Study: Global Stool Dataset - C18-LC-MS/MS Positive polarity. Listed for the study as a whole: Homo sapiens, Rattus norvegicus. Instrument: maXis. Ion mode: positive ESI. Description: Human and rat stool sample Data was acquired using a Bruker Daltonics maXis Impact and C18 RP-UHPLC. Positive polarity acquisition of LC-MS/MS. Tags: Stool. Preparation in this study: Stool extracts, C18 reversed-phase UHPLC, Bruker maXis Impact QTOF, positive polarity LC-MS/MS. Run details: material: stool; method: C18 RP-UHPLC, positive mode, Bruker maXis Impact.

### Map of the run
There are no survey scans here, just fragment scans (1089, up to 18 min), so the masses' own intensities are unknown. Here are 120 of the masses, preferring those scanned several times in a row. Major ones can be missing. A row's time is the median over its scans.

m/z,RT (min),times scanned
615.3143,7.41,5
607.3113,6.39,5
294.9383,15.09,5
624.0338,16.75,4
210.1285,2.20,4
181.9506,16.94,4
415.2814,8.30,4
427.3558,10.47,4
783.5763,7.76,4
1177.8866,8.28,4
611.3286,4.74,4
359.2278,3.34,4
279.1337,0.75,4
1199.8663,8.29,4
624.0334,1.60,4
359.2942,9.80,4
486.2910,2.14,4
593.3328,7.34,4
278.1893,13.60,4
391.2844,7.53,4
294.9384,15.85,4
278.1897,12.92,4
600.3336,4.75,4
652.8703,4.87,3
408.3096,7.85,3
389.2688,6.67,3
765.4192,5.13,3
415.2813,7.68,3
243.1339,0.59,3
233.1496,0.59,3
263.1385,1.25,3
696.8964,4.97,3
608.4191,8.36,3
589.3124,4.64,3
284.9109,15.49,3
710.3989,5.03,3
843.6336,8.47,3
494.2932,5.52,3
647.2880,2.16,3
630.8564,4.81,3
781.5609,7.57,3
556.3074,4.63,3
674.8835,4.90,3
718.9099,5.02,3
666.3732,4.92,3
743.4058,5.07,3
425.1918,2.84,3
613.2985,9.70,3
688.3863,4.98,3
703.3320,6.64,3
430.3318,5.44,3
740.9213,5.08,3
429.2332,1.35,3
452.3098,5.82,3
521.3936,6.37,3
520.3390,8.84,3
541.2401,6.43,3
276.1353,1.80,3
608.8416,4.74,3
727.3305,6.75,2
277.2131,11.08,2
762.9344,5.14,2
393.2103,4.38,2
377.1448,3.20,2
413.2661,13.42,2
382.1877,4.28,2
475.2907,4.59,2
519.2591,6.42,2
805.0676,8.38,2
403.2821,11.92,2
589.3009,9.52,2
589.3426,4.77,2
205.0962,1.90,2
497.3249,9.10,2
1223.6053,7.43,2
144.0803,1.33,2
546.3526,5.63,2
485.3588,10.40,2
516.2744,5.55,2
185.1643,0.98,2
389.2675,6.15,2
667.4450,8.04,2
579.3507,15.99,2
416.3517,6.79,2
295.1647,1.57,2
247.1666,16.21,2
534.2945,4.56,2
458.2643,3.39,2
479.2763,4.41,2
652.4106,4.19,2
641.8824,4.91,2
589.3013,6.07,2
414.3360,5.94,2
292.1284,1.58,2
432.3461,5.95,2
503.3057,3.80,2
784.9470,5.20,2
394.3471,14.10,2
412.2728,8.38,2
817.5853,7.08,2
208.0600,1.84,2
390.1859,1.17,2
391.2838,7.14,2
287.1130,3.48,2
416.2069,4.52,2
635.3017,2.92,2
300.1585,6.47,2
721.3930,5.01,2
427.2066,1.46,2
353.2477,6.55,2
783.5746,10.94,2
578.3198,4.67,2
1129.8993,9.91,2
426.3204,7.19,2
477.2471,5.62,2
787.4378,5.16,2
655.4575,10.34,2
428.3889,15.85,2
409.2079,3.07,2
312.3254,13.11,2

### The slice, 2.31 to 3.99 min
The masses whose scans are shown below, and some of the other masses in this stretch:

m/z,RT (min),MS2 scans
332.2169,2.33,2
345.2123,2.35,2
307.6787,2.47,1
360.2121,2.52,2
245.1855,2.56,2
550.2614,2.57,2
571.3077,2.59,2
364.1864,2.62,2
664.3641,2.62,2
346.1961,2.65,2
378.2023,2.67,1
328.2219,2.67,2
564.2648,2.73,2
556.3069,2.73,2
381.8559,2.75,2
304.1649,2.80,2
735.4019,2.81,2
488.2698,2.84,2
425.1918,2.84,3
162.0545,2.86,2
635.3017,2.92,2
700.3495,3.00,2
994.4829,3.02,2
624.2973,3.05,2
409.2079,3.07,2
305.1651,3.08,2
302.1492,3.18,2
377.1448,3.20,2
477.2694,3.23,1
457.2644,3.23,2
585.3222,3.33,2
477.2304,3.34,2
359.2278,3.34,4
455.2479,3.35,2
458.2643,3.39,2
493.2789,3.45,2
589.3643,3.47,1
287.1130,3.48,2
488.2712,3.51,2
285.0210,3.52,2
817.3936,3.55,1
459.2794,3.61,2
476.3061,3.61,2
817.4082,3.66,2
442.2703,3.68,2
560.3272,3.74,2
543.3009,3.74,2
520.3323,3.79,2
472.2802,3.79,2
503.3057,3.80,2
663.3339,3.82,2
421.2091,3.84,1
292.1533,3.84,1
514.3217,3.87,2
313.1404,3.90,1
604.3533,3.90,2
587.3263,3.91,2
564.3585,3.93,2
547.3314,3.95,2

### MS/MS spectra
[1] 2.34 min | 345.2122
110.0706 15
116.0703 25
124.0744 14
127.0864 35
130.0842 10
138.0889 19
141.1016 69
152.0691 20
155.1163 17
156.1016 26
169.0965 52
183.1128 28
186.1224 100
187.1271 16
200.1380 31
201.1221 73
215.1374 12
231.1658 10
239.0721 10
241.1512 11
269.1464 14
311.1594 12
C15H29N4O5+; most likely C15H28N4O5 as [M+H]+. No structure assigned.
Peak formulas, by exact mass: 110.0706 C5H8N3+; 116.0703 C5H10NO2+; 124.0744 C7H10NO+; 127.0864 C6H11N2O+; 138.0889 C6H10N4+•; 141.1016 C7H13N2O+; 152.0691 C6H8N4O+•; 156.1016 C8H14NO2+; 169.0965 C8H13N2O2+; 183.1128 C9H15N2O2+; 186.1224 C8H16N3O2+; 200.1380 C9H18N3O2+; 201.1221 C9H17N2O3+; 215.1374 C10H19N2O3+; 241.1512 C7H21N4O5+

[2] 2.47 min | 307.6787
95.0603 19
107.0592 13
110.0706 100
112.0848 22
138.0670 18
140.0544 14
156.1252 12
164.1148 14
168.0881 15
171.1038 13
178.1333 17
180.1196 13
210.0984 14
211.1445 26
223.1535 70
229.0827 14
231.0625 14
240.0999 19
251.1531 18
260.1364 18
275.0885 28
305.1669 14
Fragments with one fitting formula: 107.0592 C6H7N2+, 95.0603 C5H7N2+.

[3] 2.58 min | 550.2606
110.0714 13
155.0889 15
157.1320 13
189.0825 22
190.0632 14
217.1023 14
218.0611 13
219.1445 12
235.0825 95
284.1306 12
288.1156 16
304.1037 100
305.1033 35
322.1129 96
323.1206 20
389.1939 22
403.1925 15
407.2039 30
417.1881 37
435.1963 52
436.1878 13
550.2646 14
Unassigned.

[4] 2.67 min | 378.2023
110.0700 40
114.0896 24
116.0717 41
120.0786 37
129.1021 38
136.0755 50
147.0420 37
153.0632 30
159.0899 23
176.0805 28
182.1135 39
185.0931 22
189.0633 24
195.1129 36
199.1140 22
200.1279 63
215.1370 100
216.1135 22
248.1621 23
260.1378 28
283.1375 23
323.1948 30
Fragments with one fitting formula: 136.0755 C8H10NO+, 129.1021 C6H13N2O+, 110.0700 C5H8N3+. Commonly read as 136.0755 (tyrosine immonium), 110.0700 (histidine immonium), though other structures fit.

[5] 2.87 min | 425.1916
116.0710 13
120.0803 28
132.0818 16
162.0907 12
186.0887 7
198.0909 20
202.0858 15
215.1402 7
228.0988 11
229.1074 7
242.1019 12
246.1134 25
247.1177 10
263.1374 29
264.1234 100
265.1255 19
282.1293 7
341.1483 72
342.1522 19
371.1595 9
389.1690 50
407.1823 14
C20H29N2O8+; most likely C20H28N2O8 as [M+H]+. No structure assigned. Class: Carboxylic acids and derivatives.
Candidates for C20H28N2O8 [M+H]+, with the chance of each: O=C(CNC(Cc1ccccc1)C(=O)N1CCCC1C(=O)O)C(O)C(O)C(O)CO (in silico) (0.19); O=C(O)C1CCCN1C(=O)C(Cc1ccccc1)NCC1(O)OC(CO)C(O)C1O (in silico) (0.04); not listed (0.77)
Peak formulas, by exact mass: 116.0710 C5H10NO2+; 120.0803 C8H10N+; 162.0907 C10H12NO+; 198.0909 C13H12NO+; 202.0858 C12H12NO2+; 228.0988 C11H16O5+•; 229.1074 C11H17O5+; 242.1019 C11H16NO5+; 246.1134 C17H14N2+•; 263.1374 C14H19N2O3+; 264.1234 C14H18NO4+; 341.1483 C19H21N2O4+; 371.1595 C20H23N2O5+; 389.1690 C20H25N2O6+; 407.1823 C20H27N2O7+

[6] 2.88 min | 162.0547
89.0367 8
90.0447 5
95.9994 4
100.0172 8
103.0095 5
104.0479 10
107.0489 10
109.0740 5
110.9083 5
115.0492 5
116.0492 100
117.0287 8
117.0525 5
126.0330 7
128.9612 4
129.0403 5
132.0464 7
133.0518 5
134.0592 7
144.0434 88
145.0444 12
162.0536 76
C9H8NO2+; most likely C9H7NO2 as [M+H]+. No structure assigned.
Candidates for C9H7NO2 [M+H]+, with the chance of each: 2,4-Quinolinediol, Oc1cc(O)c2ccccc2n1 (0.20); 2,8-Quinolinediol, O=c1ccc2cccc(O)c2[nH]1 (0.06); quinoline-2,6-diol, Oc1ccc2nc(O)ccc2c1 (0.04); 7-hydroxy-1H-quinolin-2-one, O=c1ccc2ccc(O)cc2[nH]1 (0.04); not listed (0.66)
Peak formulas, by exact mass: 107.0489 C7H7O+; 116.0492 C8H6N+; 134.0592 C8H8NO+; 144.0434 C9H6NO+; 162.0536 precursor

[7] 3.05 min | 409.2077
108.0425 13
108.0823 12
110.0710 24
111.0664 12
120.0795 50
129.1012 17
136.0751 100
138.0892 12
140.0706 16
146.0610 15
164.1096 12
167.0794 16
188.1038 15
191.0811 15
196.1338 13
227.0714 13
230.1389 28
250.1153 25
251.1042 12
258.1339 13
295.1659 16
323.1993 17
Fragments with one fitting formula: 140.0706 C7H10NO2+, 120.0795 C8H10N+. Commonly read as 120.0795 (phenylalanine immonium), though other structures fit.

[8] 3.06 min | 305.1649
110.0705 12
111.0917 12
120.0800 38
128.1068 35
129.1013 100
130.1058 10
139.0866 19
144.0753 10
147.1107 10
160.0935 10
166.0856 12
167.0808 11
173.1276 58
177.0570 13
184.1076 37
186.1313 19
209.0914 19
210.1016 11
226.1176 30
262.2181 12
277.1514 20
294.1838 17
Fragments with one fitting formula: 139.0866 C7H11N2O+, 128.1068 C7H14NO+, 120.0800 C8H10N+, 111.0917 C6H11N2+, 110.0705 C5H8N3+. Commonly read as 120.0800 (phenylalanine immonium), though other structures fit.

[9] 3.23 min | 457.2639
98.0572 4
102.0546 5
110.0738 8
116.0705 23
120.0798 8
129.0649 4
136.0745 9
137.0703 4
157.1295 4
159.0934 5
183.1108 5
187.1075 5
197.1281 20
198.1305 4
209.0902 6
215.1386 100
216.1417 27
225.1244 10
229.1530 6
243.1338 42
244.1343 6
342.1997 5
C21H37N4O7+; most likely C21H36N4O7 as [M+H]+. No structure assigned. Class: Carboxylic acids and derivatives.
Peak formulas, by exact mass: 102.0546 C4H8NO2+; 116.0705 C5H10NO2+; 120.0798 C8H10N+; 129.0649 C5H9N2O2+; 136.0745 C8H10NO+; 187.1075 C8H15N2O3+; 197.1281 C10H17N2O2+; 209.0902 C10H13N2O3+; 215.1386 C10H19N2O3+; 229.1530 C11H21N2O3+; 243.1338 C11H19N2O4+; 342.1997 C16H28N3O5+

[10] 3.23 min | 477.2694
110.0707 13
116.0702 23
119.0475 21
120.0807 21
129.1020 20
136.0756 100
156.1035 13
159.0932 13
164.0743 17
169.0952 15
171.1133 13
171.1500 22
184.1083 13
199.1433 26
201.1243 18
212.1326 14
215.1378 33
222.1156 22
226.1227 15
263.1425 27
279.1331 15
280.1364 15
Tentative composition C24H37N4O6+.
Peak formulas, by exact mass: 110.0707 C5H8N3+; 116.0702 C5H10NO2+; 119.0475 C6H5N3+•; 120.0807 C8H10N+; 129.1020 C6H13N2O+; 136.0756 C8H10NO+; 171.1133 C8H15N2O2+; 184.1083 C8H14N3O2+; 199.1433 C10H19N2O2+; 201.1243 C12H15N3+•; 215.1378 C10H19N2O3+; 222.1156 C15H14N2+•; 226.1227 C15H16NO+; 279.1331 C14H19N2O4+

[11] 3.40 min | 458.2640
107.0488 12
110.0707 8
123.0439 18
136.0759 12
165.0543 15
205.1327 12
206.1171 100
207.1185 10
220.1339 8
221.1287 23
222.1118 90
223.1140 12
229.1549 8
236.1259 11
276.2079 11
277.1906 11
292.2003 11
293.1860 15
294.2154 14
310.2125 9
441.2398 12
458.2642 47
C25H36N3O5+; most likely C25H35N3O5 as [M+H]+. No structure assigned. Class: Phenols.
Peak formulas, by exact mass: 107.0488 C7H7O+; 110.0707 C5H8N3+; 123.0439 C7H7O2+; 136.0759 C8H10NO+; 165.0543 C9H9O3+; 205.1327 C12H17N2O+; 206.1171 C12H16NO2+; 221.1287 C12H17N2O2+; 222.1118 C12H16NO3+; 229.1549 C11H21N2O3+; 276.2079 C18H28O2+•; 277.1906 C16H25N2O2+; 292.2003 C16H26N3O2+; 293.1860 C16H25N2O3+; 294.2154 C16H28N3O2+; 310.2125 C16H28N3O3+; 458.2642 precursor

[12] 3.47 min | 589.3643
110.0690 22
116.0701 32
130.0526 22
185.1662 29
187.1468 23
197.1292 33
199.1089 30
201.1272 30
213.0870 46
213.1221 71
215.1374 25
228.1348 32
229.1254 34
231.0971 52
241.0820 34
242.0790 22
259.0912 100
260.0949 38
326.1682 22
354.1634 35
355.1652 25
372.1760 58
Fragments with one fitting formula: 116.0701 C5H10NO2+.

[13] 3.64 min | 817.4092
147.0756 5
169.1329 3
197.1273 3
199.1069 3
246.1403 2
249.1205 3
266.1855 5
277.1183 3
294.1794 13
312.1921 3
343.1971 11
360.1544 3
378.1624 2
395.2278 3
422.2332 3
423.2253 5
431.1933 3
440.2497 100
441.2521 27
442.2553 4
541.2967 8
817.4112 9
Tentative composition C38H57N8O12+.
Candidates for C38H56N8O12 [M+H]+, with the chance of each: CC(C)C(NC(=O)C1CCCN1C(=O)C1CCCN1C(=O)C(NC(=O)C(Cc1ccccc1)NC(=O)C(N)CCC(=O)O)C(C)O)C(=O)NC(CCC(N)=O)C(=O)O (in silico) (0.15); not listed (0.85)
Peak formulas, by exact mass: 147.0756 C5H11N2O3+; 266.1855 C14H24N3O2+; 294.1794 C15H24N3O3+; 817.4112 precursor

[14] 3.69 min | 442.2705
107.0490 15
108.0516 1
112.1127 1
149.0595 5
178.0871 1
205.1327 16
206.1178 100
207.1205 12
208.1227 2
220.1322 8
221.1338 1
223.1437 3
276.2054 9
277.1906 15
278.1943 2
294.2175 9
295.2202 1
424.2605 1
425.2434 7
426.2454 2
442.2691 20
C25H36N3O4+; most likely C25H35N3O4 as [M+H]+. No structure assigned. Class: Phenols.
Candidates for C25H35N3O4 [M+H]+, with the chance of each: NCCCCN(CCCNC(=O)CCc1ccc(O)cc1)C(=O)CCc1ccc(O)cc1 (in silico) (0.11); O=C(CCc1ccc(O)cc1)NCCCCNCCCNC(=O)CCc1ccc(O)cc1 (in silico) (0.05); not listed (0.84)
Peak formulas, by exact mass: 107.0490 C7H7O+; 149.0595 C9H9O2+; 205.1327 C12H17N2O+; 206.1178 C12H16NO2+; 220.1322 C13H18NO2+; 276.2054 C16H26N3O+; 277.1906 C16H25N2O2+; 294.2175 C16H28N3O2+; 425.2434 C25H33N2O4+; 442.2691 precursor

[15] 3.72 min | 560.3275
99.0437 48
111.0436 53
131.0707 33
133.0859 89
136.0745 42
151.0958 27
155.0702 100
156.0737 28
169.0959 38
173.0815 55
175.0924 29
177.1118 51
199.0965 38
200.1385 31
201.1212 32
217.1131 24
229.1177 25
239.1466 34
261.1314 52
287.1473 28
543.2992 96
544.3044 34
Ion formula C24H50NO13+; adduct and structure open. A better scan would help confirm this.
Peak formulas, by exact mass: 99.0437 C5H7O2+; 111.0436 C6H7O2+; 131.0707 C6H11O3+; 133.0859 C6H13O3+; 151.0958 C6H15O4+; 155.0702 C8H11O3+; 177.1118 C8H17O4+; 199.0965 C10H15O4+; 261.1314 C12H21O6+; 287.1473 C14H23O6+; 543.2992 C24H47O13+

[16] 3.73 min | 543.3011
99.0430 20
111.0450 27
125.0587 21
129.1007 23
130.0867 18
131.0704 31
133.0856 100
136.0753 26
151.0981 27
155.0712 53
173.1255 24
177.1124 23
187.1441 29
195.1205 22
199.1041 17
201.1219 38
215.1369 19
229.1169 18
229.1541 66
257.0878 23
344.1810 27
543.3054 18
Fragments with one fitting formula: 131.0704 C6H11O3+, 130.0867 C6H12NO2+.

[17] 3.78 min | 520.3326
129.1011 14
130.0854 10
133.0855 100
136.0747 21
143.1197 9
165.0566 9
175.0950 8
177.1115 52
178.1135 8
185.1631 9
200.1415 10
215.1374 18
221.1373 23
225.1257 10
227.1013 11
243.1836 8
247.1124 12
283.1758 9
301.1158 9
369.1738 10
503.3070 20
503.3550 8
Tentative composition C22H50NO12+. Class: Organooxygen compounds.
Peak formulas, by exact mass: 133.0855 C6H13O3+; 175.0950 C8H15O4+; 177.1115 C8H17O4+; 221.1373 C10H21O5+; 225.1257 C16H17O+; 247.1124 C18H15O+; 283.1758 C12H27O7+; 503.3070 C22H47O12+

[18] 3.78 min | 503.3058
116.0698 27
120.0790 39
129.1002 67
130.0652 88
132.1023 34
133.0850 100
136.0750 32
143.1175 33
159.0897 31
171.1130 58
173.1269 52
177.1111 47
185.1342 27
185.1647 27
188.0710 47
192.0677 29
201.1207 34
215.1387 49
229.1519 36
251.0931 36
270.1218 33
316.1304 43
Fragments with one fitting formula: 132.1023 C6H14NO2+, 130.0652 C9H8N+, 116.0698 C5H10NO2+. Commonly read as 130.0652 (indole methylene), though other structures fit.

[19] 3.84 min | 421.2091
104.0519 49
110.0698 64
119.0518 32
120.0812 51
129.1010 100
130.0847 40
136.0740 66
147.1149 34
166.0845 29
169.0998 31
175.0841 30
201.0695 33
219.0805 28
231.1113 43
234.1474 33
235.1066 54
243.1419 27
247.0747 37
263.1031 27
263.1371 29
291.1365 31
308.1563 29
Fragments with one fitting formula: 120.0812 C8H10N+. Commonly read as 120.0812 (phenylalanine immonium), though other structures fit.

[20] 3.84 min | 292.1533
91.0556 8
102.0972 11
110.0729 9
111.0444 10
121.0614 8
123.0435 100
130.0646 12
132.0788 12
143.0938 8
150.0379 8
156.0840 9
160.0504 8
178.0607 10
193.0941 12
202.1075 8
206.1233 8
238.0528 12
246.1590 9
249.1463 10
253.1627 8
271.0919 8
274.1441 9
Ion formula C16H22NO4+; adduct and structure open.
Peak formulas, by exact mass: 111.0444 C6H7O2+; 123.0435 C7H7O2+; 130.0646 C9H8N+; 202.1075 C9H16NO4+; 249.1463 C15H21O3+; 274.1441 C16H20NO3+

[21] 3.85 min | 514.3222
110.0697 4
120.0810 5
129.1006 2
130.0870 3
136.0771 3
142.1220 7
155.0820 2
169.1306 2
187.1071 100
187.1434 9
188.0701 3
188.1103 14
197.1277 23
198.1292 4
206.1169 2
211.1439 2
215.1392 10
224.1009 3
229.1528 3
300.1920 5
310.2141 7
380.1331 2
C24H44N5O7+; most likely C24H43N5O7 as [M+H]+. No structure assigned.
Peak formulas, by exact mass: 120.0810 C8H10N+; 142.1220 C8H16NO+; 187.1071 C8H15N2O3+; 187.1434 C9H19N2O2+; 197.1277 C10H17N2O2+; 215.1392 C10H19N2O3+; 310.2141 C21H28NO+

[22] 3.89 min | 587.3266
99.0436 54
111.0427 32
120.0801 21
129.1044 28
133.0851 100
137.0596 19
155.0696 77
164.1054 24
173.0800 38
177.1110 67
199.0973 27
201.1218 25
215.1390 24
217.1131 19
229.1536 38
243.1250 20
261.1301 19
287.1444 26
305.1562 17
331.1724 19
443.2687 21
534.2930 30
Fragments with one fitting formula: 120.0801 C8H10N+. Commonly read as 120.0801 (phenylalanine immonium), though other structures fit.

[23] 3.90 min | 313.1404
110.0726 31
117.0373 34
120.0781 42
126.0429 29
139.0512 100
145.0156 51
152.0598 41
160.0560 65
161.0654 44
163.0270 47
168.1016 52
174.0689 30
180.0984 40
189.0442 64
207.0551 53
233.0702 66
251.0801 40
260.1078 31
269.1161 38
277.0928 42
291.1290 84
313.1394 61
Unassigned.

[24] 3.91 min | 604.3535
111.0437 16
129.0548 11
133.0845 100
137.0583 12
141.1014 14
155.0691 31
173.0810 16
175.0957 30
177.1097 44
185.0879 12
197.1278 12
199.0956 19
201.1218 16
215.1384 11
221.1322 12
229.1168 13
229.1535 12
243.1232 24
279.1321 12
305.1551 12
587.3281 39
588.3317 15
Tentative composition C26H54NO14+. A better scan would help confirm this.

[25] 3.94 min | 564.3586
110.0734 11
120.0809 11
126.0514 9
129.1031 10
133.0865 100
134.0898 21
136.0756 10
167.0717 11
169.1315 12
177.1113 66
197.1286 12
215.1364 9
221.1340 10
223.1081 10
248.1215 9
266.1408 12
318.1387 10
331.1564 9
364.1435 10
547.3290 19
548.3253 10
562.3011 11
[M+NH4]+ of C24H50O13, probably dodecaethylene glycol, OCCOCCOCCOCCOCCOCCOCCOCCOCCOCCOCCOCCO. Class: Organooxygen compounds.
Candidates for C24H50O13 [M+NH4]+, with the chance of each: dodecaethylene glycol, OCCOCCOCCOCCOCCOCCOCCOCCOCCOCCOCCOCCO (0.81); not listed (0.19)
Peak formulas, by exact mass: 133.0865 C6H13O3+ from *CCOCCOCCO; 167.0717 C12H9N+•; 177.1113 C8H17O4+ from *CCOCCOCCOCCO; 318.1387 C10H24NO10+; 364.1435 C11H26NO12+; 547.3290 C24H51O13+; 548.3253 C23H50NO13+

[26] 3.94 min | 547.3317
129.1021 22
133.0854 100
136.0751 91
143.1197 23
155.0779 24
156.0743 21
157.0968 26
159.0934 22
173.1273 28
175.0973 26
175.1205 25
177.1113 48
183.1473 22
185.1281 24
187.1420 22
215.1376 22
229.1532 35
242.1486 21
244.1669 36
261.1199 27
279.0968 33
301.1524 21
Elutes with scan 25, and together they fit one molecule, C24H50O13, as [M+NH4]+ there and [M+H]+ here. Without that clue: Fragments with one fitting formula: 157.0968 C7H13N2O2+, 129.1021 C6H13N2O+.

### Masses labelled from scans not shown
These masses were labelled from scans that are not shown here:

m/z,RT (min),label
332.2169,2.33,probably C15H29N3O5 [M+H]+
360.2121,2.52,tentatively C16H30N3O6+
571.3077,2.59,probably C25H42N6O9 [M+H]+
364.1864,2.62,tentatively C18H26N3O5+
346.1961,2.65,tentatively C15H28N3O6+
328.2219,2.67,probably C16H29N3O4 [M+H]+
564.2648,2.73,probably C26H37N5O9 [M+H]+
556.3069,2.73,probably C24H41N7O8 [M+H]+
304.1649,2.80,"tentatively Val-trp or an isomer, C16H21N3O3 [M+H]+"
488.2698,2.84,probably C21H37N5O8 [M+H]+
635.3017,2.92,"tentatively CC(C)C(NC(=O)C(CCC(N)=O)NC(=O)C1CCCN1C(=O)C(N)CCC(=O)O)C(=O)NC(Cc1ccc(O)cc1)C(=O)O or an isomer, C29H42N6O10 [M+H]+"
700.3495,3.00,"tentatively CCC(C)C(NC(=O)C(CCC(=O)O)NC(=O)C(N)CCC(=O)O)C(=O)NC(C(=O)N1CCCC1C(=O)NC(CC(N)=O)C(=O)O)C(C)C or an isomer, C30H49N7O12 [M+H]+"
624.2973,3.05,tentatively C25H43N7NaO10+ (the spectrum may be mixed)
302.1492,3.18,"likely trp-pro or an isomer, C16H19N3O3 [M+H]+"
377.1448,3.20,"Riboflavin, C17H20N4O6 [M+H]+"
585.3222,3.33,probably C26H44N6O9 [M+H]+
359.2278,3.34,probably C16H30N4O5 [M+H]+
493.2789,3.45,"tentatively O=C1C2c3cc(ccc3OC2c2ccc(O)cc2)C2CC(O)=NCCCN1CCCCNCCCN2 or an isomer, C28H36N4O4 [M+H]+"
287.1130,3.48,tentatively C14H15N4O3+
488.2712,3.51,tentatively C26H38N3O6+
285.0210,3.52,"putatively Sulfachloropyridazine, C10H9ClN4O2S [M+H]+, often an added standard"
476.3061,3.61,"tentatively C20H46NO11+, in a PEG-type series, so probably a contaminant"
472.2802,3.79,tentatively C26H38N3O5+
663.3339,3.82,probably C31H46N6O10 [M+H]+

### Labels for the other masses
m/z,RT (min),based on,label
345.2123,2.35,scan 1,probably C15H28N4O5 [M+H]+
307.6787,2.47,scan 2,unknown
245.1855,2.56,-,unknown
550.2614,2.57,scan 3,unknown
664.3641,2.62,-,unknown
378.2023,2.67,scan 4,unknown
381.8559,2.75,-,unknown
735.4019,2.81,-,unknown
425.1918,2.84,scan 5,probably C20H28N2O8 [M+H]+
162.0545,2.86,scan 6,probably C9H7NO2 [M+H]+
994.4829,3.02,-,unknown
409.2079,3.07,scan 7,unknown
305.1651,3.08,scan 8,unknown
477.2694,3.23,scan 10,tentatively C24H37N4O6+
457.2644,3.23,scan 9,probably C21H36N4O7 [M+H]+
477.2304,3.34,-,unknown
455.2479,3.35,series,"probably a PEG-type polymer or detergent, one of a series 44.026 Da apart in neutral mass"
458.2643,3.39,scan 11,probably C25H35N3O5 [M+H]+
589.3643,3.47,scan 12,unknown
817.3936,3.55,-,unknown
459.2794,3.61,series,"probably a PEG-type polymer or detergent, one of a series 44.026 Da apart in neutral mass"
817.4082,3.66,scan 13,tentatively C38H57N8O12+
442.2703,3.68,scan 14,probably C25H35N3O4 [M+H]+
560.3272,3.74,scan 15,"probably C24H50NO13+, in a PEG-type series, so probably a contaminant"
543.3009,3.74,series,"probably a PEG-type polymer or detergent, one of a series 44.026 Da apart in neutral mass"
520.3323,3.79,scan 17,"tentatively C22H50NO12+, in a PEG-type series, so probably a contaminant"
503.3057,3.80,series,"probably a PEG-type polymer or detergent, one of a series 44.026 Da apart in neutral mass"
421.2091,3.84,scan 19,unknown
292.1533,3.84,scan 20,C16H22NO4+
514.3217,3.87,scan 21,probably C24H43N5O7 [M+H]+
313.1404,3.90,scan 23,unknown
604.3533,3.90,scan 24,"tentatively C26H54NO14+, in a PEG-type series, so probably a contaminant"
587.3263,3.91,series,"probably a PEG-type polymer or detergent, one of a series 44.026 Da apart in neutral mass"
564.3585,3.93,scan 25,"likely dodecaethylene glycol, C24H50O13 [M+NH4]+, usually a lab contaminant"
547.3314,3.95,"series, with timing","probably [M+H]+ of the molecule that gives 564.3585 (likely dodecaethylene glycol), usually a lab contaminant"

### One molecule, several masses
- At 3.93 min, 2 masses probably come from one molecule, likely dodecaethylene glycol (C24H50O13), usually a lab contaminant: 564.3585 [M+NH4]+ and 547.3314 [M+H]+.